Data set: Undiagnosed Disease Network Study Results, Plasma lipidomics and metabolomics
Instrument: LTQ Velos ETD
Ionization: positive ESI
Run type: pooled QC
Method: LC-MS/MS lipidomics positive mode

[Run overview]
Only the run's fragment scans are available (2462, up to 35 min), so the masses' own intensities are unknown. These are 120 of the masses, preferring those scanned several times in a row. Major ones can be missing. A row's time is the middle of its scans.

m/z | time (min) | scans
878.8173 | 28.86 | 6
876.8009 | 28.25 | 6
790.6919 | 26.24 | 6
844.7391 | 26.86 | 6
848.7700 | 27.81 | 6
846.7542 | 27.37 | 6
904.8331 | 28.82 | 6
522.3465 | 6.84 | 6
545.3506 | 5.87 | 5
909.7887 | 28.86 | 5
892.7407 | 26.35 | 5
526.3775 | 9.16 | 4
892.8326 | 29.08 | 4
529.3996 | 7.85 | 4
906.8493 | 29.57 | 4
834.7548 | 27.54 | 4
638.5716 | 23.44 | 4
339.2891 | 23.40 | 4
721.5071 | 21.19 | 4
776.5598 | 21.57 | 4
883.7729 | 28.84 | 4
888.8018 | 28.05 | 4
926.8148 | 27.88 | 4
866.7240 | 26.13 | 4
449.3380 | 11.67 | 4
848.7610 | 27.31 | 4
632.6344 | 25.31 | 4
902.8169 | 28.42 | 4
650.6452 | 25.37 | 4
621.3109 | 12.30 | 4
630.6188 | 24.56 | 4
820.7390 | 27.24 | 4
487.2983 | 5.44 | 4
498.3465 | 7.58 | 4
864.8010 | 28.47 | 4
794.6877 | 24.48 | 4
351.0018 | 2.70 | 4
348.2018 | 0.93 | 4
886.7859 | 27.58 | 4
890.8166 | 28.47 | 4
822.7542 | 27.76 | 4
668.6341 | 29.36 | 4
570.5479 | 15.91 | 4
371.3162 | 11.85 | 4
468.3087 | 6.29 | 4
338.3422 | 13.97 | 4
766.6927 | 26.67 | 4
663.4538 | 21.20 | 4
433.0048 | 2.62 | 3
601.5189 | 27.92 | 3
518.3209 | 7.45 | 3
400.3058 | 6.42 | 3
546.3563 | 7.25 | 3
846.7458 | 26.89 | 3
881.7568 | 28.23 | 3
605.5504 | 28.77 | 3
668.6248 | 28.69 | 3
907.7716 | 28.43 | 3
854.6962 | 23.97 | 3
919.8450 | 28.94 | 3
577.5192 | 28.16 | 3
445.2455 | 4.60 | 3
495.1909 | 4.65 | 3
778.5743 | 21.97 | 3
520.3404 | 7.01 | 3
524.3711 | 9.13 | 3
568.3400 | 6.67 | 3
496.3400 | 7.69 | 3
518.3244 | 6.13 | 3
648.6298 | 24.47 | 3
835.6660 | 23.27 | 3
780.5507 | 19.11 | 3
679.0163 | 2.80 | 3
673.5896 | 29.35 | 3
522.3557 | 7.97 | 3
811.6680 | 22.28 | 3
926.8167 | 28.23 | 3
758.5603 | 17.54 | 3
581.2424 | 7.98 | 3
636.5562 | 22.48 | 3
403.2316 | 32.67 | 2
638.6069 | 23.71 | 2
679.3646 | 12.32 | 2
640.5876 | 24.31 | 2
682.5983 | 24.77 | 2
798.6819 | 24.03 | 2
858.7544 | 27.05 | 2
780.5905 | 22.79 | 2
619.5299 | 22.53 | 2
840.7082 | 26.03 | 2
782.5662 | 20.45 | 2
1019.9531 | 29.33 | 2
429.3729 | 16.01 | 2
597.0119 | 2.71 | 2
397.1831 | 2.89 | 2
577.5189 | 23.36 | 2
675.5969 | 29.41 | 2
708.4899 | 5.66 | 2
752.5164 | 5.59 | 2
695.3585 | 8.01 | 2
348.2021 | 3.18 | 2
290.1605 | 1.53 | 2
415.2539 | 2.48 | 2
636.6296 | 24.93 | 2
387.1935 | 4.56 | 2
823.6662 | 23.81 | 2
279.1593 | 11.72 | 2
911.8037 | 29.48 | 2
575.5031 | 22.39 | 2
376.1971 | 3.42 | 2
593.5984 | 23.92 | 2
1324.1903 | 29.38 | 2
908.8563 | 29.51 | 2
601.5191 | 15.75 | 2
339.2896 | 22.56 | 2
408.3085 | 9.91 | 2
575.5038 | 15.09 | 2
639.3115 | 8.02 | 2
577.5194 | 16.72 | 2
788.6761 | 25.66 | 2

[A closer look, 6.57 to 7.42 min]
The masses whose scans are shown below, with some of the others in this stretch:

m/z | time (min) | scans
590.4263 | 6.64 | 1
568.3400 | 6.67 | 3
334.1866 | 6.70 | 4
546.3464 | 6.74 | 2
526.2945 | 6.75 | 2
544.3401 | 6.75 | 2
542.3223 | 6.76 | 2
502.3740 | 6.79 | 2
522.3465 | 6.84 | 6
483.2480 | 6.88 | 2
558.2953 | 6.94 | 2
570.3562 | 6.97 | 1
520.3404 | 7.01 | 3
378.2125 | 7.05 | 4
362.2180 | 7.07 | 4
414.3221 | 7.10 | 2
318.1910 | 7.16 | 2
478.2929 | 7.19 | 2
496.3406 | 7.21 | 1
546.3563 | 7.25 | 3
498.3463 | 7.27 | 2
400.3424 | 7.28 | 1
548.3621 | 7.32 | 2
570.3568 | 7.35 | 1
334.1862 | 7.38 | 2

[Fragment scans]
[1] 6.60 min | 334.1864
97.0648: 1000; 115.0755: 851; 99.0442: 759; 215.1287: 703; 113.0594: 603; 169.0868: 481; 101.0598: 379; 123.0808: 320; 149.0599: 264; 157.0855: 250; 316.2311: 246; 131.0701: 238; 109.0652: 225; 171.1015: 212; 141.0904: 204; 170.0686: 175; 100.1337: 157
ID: Best ion formula, uncertain: C15H28NO7+. The call may need more than this one scan.
Peak assignments:
215.1287 C11H19O4+
171.1015 C9H15O3+
169.0868 C9H13O3+
157.0855 C8H13O3+
149.0599 C9H9O2+
141.0904 C8H13O2+
131.0701 C6H11O3+
123.0808 C8H11O+
115.0755 C6H11O2+
113.0594 C6H9O2+
109.0652 C7H9O+
101.0598 C5H9O2+
99.0442 C5H7O2+
97.0648 C6H9O+

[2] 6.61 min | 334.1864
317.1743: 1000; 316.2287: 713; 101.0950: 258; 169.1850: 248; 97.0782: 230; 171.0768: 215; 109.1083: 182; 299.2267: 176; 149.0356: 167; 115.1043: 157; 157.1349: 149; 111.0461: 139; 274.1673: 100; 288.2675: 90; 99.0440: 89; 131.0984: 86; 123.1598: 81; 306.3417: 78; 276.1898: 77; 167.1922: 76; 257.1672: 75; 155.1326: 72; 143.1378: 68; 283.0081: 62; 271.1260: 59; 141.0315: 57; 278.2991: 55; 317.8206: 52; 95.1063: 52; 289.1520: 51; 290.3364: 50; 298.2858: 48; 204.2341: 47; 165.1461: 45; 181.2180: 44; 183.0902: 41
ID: Low-mass fragments fit 171.0768 C7H11N2O3+, 99.0440 C5H7O2+.

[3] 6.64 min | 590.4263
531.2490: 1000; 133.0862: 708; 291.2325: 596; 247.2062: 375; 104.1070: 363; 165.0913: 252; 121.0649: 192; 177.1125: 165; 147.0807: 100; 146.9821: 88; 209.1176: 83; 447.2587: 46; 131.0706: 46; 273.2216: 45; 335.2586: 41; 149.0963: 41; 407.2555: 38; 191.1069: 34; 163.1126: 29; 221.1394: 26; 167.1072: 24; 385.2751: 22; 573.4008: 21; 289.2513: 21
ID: Composition C31H60NO9+; not identified further. Likely class: Phenol ethers.
Peak assignments:
447.2587 C22H39O9+
291.2325 C19H31O2+
273.2216 C19H29O+
247.2062 C17H27O+
209.1176 C12H17O3+
165.0913 C10H13O2+
149.0963 C10H13O+
147.0807 C10H11O+
131.0706 C6H11O3+
121.0649 C8H9O+

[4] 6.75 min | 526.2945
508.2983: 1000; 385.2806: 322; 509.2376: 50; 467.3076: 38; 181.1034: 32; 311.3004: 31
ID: Best ion formula, uncertain: C30H36N7O2+. This scan alone may not settle the call.

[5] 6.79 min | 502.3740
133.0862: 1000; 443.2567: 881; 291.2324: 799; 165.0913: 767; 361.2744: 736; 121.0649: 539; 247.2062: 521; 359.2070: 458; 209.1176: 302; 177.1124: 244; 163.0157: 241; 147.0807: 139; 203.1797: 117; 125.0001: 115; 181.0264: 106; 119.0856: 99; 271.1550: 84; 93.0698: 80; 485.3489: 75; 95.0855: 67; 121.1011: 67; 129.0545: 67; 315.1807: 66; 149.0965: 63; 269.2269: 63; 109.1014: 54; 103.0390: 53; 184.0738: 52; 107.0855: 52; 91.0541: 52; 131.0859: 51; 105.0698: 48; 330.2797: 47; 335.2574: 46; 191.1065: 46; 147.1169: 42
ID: Tentatively CCCCCCCCCc1ccc(OCCOCCOCCOCCOCCOCCO)cc1 (C27H48O7, [M+NH4]+).
Candidates for C27H48O7 [M+NH4]+, with the chance of each:
CCCCCCCCCc1ccc(OCCOCCOCCOCCOCCOCCO)cc1 (50%)
not listed (50%)
Peak assignments:
485.3489 C27H49O7+ (NH3 lost)
359.2070 C18H31O7+
315.1807 C16H27O6+
271.1550 C14H23O5+
269.2269 C20H29+
247.2062 C17H27O+
209.1176 C12H17O3+
203.1797 C15H23+
191.1065 C12H15O2+
165.0913 C10H13O2+
149.0965 C10H13O+
147.1169 C11H15+
147.0807 C10H11O+
131.0859 C10H11+
129.0545 C6H9O3+
121.1011 C9H13+
121.0649 C8H9O+
119.0856 C9H11+
109.1014 C8H13+
107.0855 C8H11+
105.0698 C8H9+
103.0390 C4H7O3+
95.0855 C7H11+
93.0698 C7H9+
91.0541 C7H7+

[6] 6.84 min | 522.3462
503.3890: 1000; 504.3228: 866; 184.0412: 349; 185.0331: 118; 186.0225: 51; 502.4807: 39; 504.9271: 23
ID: Composition C26H51NO7P+; not identified further. What was isolated is the M+2 isotope of that ion.

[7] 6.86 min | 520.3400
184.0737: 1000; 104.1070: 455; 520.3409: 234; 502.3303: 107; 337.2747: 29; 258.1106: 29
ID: LPC 18:2, C26H50NO7P, [M+H]+; lysophosphatidylcholine by its class-specific fragments.
Peak assignments:
520.3409 C26H51NO7P+ (precursor)
502.3303 C26H49NO6P+ (H2O lost)
184.0737 C5H15NO4P+
104.1070 C5H14NO+

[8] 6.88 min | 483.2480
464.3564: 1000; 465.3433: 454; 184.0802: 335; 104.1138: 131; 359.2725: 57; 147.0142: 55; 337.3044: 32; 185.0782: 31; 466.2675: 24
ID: Best ion formula, uncertain: C23H41NaO7P+. This ion alone may not settle the call. Some main peaks are unassigned, so the spectrum may be mixed.

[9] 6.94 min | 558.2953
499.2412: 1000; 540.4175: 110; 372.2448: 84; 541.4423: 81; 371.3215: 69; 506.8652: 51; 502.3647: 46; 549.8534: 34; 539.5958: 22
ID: Appears at about the same time as scan 7, and the two masses fit one molecule, C26H50NO7P, as [M+H]+ there and [M+K]+ here. The ion is then C26H50KNO7P+.

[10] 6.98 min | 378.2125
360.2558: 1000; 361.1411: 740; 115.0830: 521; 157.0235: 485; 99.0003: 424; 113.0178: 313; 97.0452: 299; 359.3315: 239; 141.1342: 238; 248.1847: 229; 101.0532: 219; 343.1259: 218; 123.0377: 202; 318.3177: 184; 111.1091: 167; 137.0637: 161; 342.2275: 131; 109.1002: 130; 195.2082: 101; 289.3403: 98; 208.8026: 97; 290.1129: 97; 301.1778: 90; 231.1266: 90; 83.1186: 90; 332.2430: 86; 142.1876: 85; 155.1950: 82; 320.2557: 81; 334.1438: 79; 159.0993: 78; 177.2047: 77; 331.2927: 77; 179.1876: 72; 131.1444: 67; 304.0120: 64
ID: Best ion formula, uncertain: C17H32NO8+. This scan alone may not settle the call.

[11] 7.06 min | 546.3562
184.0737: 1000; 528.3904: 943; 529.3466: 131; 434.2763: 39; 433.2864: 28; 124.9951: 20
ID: Composition C28H53NO7P+; not identified further. Some main peaks are unassigned, so the spectrum may be mixed.

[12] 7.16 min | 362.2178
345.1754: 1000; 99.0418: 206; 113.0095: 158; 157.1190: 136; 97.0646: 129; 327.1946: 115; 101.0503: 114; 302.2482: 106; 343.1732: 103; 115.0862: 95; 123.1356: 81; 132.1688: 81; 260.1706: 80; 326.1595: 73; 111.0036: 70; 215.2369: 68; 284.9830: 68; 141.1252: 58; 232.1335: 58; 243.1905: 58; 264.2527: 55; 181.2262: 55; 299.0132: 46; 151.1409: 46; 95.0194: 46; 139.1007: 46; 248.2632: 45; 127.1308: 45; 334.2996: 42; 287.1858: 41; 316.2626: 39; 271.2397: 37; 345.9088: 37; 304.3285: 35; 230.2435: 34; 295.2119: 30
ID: Composition C17H32NO7+; not identified further. This scan alone may not settle the call.

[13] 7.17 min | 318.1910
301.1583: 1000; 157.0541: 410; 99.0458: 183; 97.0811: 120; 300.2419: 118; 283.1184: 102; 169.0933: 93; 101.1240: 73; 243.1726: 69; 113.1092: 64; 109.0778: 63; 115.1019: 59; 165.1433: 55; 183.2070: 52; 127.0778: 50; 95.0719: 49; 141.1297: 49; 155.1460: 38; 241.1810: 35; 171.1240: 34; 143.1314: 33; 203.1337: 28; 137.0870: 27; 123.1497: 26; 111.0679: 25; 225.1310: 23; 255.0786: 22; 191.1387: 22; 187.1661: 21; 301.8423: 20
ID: Composition C15H28NO6+; not identified further. This scan alone may not settle the call. Some main peaks are unassigned, so the spectrum may be mixed.

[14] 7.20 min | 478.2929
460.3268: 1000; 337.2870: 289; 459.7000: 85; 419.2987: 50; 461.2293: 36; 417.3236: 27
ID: Composition C23H45NO7P+; not identified further. This scan alone may not settle the call.

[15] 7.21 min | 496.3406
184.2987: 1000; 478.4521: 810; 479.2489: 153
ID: Best ion formula, uncertain: C24H51NO7P+. Some main peaks are unassigned, so the spectrum may be mixed.

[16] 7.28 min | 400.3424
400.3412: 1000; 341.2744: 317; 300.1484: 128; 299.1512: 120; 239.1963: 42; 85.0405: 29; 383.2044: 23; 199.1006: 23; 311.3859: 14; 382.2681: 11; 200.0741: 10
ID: Composition C23H46NO4+; not identified further.

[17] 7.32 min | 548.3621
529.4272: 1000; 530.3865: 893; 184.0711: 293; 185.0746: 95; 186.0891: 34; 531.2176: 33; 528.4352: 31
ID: Composition C28H53NO7P+; not identified further. What was isolated is the M+2 isotope of that ion.

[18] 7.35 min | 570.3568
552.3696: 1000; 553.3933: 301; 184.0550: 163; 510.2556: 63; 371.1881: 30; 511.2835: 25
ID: Best ion formula, uncertain: C30H53NO7P+. This scan alone may not settle the call. Some main peaks are unassigned, so the spectrum may be mixed.

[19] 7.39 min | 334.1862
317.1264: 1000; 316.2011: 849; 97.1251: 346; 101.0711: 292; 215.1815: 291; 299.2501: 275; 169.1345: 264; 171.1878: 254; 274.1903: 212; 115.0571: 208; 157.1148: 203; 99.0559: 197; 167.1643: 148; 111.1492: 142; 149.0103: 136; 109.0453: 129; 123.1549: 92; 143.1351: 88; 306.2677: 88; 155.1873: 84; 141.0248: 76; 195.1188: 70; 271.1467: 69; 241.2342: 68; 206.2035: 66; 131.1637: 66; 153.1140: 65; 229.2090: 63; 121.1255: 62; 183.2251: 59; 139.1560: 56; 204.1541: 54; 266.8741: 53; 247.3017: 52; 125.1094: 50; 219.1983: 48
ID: Composition C15H28NO7+; not identified further. This scan alone may not settle the call.

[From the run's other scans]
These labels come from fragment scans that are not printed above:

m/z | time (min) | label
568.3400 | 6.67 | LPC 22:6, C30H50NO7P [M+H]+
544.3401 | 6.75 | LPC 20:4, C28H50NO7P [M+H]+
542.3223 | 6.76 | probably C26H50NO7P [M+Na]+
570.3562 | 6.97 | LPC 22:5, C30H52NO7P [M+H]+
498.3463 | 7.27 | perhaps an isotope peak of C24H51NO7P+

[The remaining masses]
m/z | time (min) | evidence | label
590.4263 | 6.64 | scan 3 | C31H60NO9+
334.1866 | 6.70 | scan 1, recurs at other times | tentatively C15H28NO7+ (perhaps background, or a peak's tail)
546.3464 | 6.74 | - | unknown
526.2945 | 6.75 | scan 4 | tentatively C30H36N7O2+
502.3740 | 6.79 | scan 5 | tentatively CCCCCCCCCc1ccc(OCCOCCOCCOCCOCCOCCO)cc1, C27H48O7 [M+NH4]+, usually a lab contaminant
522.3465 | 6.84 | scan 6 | perhaps an isotope peak of C26H51NO7P+
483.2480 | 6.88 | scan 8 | tentatively C23H41NaO7P+ (the spectrum may be mixed)
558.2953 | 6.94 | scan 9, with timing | probably [M+K]+ of the molecule that gives 520.3404 (LPC 18:2)
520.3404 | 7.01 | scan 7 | LPC 18:2, C26H50NO7P [M+H]+
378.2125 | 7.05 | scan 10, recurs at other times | tentatively C17H32NO8+ (perhaps background, or a peak's tail)
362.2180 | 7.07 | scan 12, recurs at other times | probably C17H32NO7+ (perhaps background, or a peak's tail)
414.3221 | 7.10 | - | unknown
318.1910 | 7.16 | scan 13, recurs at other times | probably C15H28NO6+ (the spectrum may be mixed) (perhaps background, or a peak's tail)
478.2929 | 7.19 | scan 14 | probably C23H45NO7P+
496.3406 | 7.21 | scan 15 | tentatively C24H51NO7P+ (the spectrum may be mixed)
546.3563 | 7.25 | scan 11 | probably C28H53NO7P+ (the spectrum may be mixed)
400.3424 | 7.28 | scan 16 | probably C23H46NO4+
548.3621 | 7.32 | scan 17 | perhaps an isotope peak of C28H53NO7P+
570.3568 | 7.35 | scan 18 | tentatively C30H53NO7P+ (the spectrum may be mixed)
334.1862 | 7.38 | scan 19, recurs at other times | probably C15H28NO7+ (perhaps background, or a peak's tail)

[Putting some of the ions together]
- At 7.01 min, 2 masses probably come from one molecule, LPC 18:2 (C26H50NO7P): 520.3404 [M+H]+ and 558.2953 [M+K]+.